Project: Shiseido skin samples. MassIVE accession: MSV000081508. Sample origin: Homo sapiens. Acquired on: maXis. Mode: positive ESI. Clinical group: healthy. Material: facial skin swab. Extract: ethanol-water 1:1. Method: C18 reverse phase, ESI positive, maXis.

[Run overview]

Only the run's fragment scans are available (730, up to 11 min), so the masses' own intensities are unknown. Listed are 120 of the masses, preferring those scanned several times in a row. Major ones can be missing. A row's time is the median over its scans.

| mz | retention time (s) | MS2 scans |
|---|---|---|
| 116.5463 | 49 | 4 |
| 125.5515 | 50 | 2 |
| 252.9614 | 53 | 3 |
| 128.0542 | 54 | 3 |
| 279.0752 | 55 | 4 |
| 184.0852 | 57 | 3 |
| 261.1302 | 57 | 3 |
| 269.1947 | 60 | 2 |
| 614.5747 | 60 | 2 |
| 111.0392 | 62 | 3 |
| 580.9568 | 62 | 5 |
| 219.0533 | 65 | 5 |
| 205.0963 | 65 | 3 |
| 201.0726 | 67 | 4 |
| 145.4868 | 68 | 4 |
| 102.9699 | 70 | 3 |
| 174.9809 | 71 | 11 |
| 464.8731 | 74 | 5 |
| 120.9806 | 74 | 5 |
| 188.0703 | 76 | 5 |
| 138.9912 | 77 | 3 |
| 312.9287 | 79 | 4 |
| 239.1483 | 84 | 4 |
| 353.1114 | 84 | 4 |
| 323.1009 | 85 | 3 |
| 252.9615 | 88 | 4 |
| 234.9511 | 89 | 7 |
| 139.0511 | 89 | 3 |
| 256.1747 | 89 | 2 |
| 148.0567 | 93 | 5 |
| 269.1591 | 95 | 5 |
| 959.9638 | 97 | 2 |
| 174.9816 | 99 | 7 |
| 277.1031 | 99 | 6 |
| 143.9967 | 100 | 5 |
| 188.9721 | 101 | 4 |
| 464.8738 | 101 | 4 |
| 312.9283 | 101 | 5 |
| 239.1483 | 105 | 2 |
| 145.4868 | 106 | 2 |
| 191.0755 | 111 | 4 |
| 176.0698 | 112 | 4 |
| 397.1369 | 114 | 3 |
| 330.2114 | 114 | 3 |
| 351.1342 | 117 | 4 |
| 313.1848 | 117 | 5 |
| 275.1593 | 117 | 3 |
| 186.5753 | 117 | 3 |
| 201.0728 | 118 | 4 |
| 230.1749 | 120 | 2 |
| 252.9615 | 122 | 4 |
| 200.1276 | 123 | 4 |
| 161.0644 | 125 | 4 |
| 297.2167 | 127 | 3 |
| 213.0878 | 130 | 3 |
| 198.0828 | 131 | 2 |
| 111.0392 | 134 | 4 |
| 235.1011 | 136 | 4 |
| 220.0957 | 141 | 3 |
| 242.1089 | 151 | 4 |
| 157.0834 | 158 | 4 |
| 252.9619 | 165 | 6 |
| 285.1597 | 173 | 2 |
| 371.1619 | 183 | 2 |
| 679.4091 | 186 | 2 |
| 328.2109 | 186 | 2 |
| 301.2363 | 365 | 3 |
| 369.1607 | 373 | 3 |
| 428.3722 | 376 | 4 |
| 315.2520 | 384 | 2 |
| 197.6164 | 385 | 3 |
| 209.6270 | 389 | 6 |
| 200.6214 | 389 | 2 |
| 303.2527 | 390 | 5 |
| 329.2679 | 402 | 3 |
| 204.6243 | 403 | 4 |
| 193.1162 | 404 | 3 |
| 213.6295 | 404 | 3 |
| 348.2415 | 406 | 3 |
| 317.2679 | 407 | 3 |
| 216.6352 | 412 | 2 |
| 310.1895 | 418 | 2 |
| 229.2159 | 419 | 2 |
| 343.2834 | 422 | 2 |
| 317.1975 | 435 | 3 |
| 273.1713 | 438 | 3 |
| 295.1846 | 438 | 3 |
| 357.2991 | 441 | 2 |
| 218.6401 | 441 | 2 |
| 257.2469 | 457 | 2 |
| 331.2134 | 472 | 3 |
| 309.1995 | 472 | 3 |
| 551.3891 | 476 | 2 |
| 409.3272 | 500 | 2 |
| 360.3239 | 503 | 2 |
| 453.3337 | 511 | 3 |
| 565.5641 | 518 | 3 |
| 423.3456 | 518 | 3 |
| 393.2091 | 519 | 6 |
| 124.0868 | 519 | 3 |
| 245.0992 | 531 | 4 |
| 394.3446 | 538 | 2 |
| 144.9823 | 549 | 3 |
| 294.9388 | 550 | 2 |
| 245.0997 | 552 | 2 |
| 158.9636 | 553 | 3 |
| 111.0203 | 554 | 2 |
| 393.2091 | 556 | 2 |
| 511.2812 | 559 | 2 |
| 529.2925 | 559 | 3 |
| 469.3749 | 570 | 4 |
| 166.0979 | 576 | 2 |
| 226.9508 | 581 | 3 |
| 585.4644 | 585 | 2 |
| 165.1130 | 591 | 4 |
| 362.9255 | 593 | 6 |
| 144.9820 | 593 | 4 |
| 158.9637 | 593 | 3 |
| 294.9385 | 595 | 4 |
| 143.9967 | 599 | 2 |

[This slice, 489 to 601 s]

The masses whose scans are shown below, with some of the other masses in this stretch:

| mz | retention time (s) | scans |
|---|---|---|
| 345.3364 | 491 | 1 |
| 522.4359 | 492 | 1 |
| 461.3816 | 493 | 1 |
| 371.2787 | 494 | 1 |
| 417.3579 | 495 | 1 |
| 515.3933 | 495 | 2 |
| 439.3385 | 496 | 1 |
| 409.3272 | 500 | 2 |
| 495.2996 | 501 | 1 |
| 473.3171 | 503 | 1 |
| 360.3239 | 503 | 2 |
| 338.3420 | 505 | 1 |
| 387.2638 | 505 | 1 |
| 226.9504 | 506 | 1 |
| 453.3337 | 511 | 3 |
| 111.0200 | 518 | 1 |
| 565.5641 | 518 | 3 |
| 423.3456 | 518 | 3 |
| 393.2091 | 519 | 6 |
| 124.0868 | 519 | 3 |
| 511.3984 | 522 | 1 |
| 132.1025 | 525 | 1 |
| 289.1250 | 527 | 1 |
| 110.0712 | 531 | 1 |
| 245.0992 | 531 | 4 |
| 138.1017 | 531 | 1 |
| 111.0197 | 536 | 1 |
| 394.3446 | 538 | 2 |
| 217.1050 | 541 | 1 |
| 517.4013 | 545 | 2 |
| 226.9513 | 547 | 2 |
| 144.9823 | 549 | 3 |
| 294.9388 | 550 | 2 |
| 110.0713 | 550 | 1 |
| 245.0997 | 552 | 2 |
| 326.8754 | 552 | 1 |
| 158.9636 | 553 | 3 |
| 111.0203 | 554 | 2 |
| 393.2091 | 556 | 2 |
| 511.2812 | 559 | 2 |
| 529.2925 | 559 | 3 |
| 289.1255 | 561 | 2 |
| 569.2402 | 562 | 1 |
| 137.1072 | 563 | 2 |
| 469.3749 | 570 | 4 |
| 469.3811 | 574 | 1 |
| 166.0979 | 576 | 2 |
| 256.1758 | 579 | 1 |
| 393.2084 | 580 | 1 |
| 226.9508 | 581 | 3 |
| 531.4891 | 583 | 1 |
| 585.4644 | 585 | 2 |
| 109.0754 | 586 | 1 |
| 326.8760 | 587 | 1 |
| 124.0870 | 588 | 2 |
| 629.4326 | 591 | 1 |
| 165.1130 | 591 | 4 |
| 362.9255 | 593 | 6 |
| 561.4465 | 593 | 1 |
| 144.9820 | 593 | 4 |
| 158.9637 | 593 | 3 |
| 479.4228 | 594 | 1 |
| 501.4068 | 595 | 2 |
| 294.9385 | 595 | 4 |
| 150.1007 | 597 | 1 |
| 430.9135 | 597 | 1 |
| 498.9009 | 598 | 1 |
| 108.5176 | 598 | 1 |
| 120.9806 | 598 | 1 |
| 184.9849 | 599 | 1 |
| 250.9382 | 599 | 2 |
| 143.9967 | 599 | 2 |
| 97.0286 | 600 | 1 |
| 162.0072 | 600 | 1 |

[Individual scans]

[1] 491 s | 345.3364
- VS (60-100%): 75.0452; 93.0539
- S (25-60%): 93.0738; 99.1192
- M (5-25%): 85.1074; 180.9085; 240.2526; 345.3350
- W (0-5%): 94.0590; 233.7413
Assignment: Best ion formula, uncertain: C21H45O3+. A better scan would help confirm this. Confidence 0.78.
Peak formulas, by exact mass: 75.0452 C3H7O2+ | 93.0539 C3H9O3+ | 345.3350 C21H45O3+ (precursor)

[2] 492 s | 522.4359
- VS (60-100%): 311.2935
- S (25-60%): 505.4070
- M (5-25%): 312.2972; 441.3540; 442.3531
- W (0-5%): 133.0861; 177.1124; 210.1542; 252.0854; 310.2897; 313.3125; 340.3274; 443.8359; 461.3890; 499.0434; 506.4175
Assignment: Composition C28H60NO7+; not identified further. Some main peaks are unassigned, so the spectrum may be mixed.

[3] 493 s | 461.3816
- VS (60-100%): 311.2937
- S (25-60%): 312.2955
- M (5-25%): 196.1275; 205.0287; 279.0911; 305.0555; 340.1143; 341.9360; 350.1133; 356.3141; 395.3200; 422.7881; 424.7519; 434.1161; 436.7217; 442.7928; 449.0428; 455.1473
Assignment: Likely formula C26H52O6 ([M+H]+, ion C26H53O6+). Confidence 0.76.
Peak formulas, by exact mass: 311.2937 C20H39O2+ | 395.3200 C24H43O4+
Structure candidates for C26H52O6 [M+H]+, most likely first: 2-[2-[2-(2-hydroxyethoxy)ethoxy]ethoxy]ethyl octadecanoate, CCCCCCCCCCCCCCCCCC(=O)OCCOCCOCCOCCO 44% | none of these 56%

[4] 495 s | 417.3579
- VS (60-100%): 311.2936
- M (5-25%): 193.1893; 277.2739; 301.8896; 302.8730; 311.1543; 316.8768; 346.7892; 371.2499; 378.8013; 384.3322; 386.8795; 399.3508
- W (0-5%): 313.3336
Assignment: Best ion formula, uncertain: C24H49O5+.

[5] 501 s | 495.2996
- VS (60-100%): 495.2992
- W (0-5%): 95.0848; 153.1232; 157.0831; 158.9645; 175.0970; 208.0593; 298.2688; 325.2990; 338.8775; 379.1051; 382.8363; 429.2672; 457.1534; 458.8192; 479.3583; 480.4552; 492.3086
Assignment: Composition C29H45NaO3P+; not identified further. This ion alone may not settle the call.

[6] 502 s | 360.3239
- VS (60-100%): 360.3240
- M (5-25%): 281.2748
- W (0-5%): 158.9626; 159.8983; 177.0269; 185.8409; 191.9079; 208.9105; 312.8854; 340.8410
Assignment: Best ion formula, uncertain: C22H43NNaO+. This ion alone may not settle the call.

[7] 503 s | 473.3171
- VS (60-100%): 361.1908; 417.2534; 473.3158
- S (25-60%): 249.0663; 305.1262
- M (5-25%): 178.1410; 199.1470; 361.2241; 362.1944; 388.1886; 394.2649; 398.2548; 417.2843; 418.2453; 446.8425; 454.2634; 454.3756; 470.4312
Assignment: Composition C29H46O3P+; not identified further. A better scan would help confirm this.

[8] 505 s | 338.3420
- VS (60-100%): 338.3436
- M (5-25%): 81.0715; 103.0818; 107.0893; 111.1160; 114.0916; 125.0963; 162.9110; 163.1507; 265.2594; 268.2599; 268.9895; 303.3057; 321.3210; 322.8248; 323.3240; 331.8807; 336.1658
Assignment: Best ion formula, uncertain: C22H44NO+. A better scan would help confirm this.

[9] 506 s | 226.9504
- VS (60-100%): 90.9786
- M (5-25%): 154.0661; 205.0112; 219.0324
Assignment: Reads as salt cluster ion. A better scan would help confirm this. Confidence 0.95.

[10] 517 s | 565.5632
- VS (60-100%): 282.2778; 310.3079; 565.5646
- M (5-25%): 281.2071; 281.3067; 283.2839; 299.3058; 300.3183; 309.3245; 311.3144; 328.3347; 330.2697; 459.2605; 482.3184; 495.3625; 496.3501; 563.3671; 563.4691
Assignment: [M+H]+ of C36H72N2O2; a weak lead is N-[2-(hexadecanoylamino)ethyl]octadecanamide, CCCCCCCCCCCCCCCCCC(=O)NCCNC(=O)CCCCCCCCCCCCCCC or something close to it. A better scan would help confirm this. Confidence 0.69.
Peak formulas, by exact mass: 282.2778 C18H36NO+ | 299.3058 C18H39N2O+ | 309.3245 C20H41N2+ | 310.3079 C20H40NO+ | 565.5646 C36H73N2O2+ (precursor)

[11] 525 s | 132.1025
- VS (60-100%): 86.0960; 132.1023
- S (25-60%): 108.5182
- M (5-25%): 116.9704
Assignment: Likely formula C6H13NO2 ([M+H]+, ion C6H14NO2+). Confidence 0.91. Likely class: Carboxylic acids and derivatives. A better scan would help confirm this.
Peak formulas, by exact mass: 86.0960 C5H12N+ | 132.1023 C6H14NO2+ (precursor)
Structure candidates for C6H13NO2 [M+H]+, most likely first: Leucine, CC(C)CC(N)C(=O)O 27% | Isoleucine, CCC(C)C(N)C(=O)O 4% | none of these 69%

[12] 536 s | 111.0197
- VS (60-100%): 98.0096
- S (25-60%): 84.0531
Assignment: Best ion formula, uncertain: C2H8O3P+. A better scan would help confirm this.

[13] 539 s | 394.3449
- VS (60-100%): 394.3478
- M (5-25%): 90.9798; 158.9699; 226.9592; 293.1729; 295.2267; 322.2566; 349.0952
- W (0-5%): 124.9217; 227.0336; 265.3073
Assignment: Best ion formula, uncertain: C28H44N+. A better scan would help confirm this.

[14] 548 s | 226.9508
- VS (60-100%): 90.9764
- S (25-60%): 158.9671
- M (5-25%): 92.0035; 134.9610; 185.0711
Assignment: Reads as salt cluster ion. A better scan would help confirm this. Confidence 0.95.

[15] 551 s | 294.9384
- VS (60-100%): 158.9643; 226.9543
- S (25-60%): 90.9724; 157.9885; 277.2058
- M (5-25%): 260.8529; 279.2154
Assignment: Reads as salt cluster ion. Confidence 0.96.

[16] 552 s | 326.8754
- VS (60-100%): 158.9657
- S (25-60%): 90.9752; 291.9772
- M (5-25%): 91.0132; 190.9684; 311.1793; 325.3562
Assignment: Reads as inorganic or metal-containing ion. Confidence 0.80.

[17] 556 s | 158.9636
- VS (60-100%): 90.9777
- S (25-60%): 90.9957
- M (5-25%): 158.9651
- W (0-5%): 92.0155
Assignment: Reads as salt cluster ion. A better scan would help confirm this. Confidence 0.95.

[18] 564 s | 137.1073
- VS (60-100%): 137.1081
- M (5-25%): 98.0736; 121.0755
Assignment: Likely formula C8H12N2 ([M+H]+, ion C8H13N2+). A better scan would help confirm this. Confidence 0.87.
Peak formulas, by exact mass: 121.0755 C7H9N2+ | 137.1081 C8H13N2+ (precursor)
Structure candidates for C8H12N2 [M+H]+, most likely first: 2,3,5,6-Tetramethylpyrazine, Cc1nc(C)c(C)nc1C 12% | 5-methyl-2,4,6-trimethylidene-1,3-diazinane, C=C1NC(=C)C(C)C(=C)N1 5% | none of these 83%

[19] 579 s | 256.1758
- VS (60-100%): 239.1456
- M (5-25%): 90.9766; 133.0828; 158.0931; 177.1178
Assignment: Composition C10H26NO6+; not identified further. A better scan would help confirm this.

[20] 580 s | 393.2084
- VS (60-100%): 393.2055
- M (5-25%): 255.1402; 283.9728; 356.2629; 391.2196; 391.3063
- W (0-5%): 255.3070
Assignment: Best ion formula, uncertain: C16H34NaO9+. This ion alone may not settle the call.

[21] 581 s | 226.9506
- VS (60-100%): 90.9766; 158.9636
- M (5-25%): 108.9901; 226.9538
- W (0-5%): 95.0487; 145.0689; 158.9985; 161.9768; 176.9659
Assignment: Reads as salt cluster ion. Confidence 0.97.

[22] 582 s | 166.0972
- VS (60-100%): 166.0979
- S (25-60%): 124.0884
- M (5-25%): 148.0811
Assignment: Composition C8H12N3O+; not identified further. A better scan would help confirm this.

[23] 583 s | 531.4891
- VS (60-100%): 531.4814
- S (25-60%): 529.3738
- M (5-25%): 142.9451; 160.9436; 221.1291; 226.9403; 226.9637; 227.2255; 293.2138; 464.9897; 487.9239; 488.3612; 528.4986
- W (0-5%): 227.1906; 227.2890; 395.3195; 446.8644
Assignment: Composition C32H64N2NaO2+; not identified further. This ion alone may not settle the call.

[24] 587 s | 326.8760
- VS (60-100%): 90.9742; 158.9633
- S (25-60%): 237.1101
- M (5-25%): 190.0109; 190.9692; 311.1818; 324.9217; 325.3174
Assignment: Reads as inorganic or metal-containing ion. Confidence 0.80.

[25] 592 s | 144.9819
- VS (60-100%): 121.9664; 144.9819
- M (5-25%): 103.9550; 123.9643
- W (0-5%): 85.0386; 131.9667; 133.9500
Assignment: Reads as inorganic or metal-containing ion. Confidence 0.80.

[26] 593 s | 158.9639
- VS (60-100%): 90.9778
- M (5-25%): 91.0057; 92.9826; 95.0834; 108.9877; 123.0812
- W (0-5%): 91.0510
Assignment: Reads as salt cluster ion. A better scan would help confirm this. Confidence 0.95.

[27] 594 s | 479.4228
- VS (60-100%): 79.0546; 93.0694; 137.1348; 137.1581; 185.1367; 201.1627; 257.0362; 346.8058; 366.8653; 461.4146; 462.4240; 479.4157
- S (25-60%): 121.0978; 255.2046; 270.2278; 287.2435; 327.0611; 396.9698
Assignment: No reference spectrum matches. Formula: undetermined. Precursor loses H2O to 461.4146.

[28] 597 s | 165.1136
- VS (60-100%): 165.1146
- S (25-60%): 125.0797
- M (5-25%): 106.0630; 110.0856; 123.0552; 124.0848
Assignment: Best ion formula, uncertain: C8H13N4+. A better scan would help confirm this.

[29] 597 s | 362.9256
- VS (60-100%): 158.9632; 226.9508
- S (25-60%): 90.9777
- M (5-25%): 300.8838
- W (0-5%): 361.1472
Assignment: Reads as salt cluster ion. Confidence 0.80.

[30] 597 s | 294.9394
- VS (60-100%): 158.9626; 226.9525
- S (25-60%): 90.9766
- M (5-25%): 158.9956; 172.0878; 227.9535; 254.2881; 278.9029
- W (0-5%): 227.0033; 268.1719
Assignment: Reads as salt cluster ion. Confidence 0.97.

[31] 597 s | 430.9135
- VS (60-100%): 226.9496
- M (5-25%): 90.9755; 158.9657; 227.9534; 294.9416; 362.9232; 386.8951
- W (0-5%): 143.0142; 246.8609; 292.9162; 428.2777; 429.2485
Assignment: Reads as salt cluster ion. Confidence 0.80.

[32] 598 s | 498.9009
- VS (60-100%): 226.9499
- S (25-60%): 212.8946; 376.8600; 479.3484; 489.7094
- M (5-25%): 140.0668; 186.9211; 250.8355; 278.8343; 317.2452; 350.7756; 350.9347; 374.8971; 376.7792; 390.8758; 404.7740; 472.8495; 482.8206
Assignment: Reads as salt cluster ion. A better scan would help confirm this. Confidence 0.59.

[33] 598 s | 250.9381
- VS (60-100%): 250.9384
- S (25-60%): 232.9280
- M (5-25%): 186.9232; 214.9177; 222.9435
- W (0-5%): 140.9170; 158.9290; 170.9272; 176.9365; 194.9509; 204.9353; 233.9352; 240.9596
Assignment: Reads as inorganic or metal-containing ion. Confidence 0.80.

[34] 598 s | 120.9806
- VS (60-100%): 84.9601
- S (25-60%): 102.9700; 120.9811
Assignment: Likely calcium adduct ion: CaCH5O4+. Confidence 0.82.

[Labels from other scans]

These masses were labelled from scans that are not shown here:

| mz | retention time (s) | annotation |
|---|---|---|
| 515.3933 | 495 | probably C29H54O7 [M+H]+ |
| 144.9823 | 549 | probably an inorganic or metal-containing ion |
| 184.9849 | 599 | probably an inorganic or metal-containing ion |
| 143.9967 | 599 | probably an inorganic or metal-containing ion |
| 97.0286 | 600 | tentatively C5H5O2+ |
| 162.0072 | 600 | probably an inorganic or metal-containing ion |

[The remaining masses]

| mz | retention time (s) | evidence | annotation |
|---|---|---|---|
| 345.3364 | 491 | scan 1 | tentatively C21H45O3+ |
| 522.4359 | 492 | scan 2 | probably C28H60NO7+ (the spectrum may be mixed) |
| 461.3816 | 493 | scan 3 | probably C26H52O6 [M+H]+ |
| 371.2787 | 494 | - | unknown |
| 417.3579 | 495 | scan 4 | tentatively C24H49O5+ |
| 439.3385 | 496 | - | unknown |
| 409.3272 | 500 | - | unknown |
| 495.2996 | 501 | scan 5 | probably C29H45NaO3P+ |
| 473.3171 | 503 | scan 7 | probably C29H46O3P+ |
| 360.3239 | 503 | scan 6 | tentatively C22H43NNaO+ |
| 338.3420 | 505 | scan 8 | tentatively C22H44NO+ |
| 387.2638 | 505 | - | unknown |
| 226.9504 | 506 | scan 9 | probably a salt cluster ion |
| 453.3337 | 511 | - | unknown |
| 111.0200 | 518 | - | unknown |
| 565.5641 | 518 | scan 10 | tentatively N-[2-(hexadecanoylamino)ethyl]octadecanamide or an isomer, C36H72N2O2 [M+H]+, usually a lab contaminant |
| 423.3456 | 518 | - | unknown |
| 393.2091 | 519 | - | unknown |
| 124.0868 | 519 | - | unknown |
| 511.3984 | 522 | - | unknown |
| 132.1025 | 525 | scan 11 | probably C6H13NO2 [M+H]+ |
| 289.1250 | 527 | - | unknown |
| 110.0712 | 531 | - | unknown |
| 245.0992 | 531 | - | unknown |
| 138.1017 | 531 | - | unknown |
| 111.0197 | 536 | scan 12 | tentatively C2H8O3P+ |
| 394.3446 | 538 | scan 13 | tentatively C28H44N+ |
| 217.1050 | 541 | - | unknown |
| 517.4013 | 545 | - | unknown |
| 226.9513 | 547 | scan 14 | probably a salt cluster ion |
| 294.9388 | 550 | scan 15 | probably a salt cluster ion |
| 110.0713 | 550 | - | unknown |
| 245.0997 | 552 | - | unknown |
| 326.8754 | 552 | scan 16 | probably an inorganic or metal-containing ion |
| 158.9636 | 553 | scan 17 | probably a salt cluster ion |
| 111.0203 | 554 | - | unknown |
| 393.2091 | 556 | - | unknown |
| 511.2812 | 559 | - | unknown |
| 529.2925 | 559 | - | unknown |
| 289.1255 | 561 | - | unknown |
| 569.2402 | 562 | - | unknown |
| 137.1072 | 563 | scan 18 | probably C8H12N2 [M+H]+ |
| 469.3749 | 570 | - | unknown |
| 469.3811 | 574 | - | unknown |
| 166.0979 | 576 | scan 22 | probably C8H12N3O+ |
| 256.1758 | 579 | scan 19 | probably C10H26NO6+ |
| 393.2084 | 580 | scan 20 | tentatively C16H34NaO9+ |
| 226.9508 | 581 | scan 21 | probably a salt cluster ion |
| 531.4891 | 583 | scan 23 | probably C32H64N2NaO2+ |
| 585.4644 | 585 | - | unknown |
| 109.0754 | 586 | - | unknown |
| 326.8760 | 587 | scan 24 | probably an inorganic or metal-containing ion |
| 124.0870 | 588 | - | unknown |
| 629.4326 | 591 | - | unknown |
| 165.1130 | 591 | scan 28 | tentatively C8H13N4+ |
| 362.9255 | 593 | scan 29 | probably a salt cluster ion |
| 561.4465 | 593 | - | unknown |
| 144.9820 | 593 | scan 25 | probably an inorganic or metal-containing ion |
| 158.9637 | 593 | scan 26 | probably a salt cluster ion |
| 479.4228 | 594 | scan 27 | unknown |
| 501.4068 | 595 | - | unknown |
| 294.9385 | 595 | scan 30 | probably a salt cluster ion |
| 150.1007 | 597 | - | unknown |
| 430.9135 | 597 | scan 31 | probably a salt cluster ion |
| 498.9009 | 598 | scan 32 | probably a salt cluster ion |
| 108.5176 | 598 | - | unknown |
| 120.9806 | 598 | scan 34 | probably a calcium adduct ion |
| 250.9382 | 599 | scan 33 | probably an inorganic or metal-containing ion |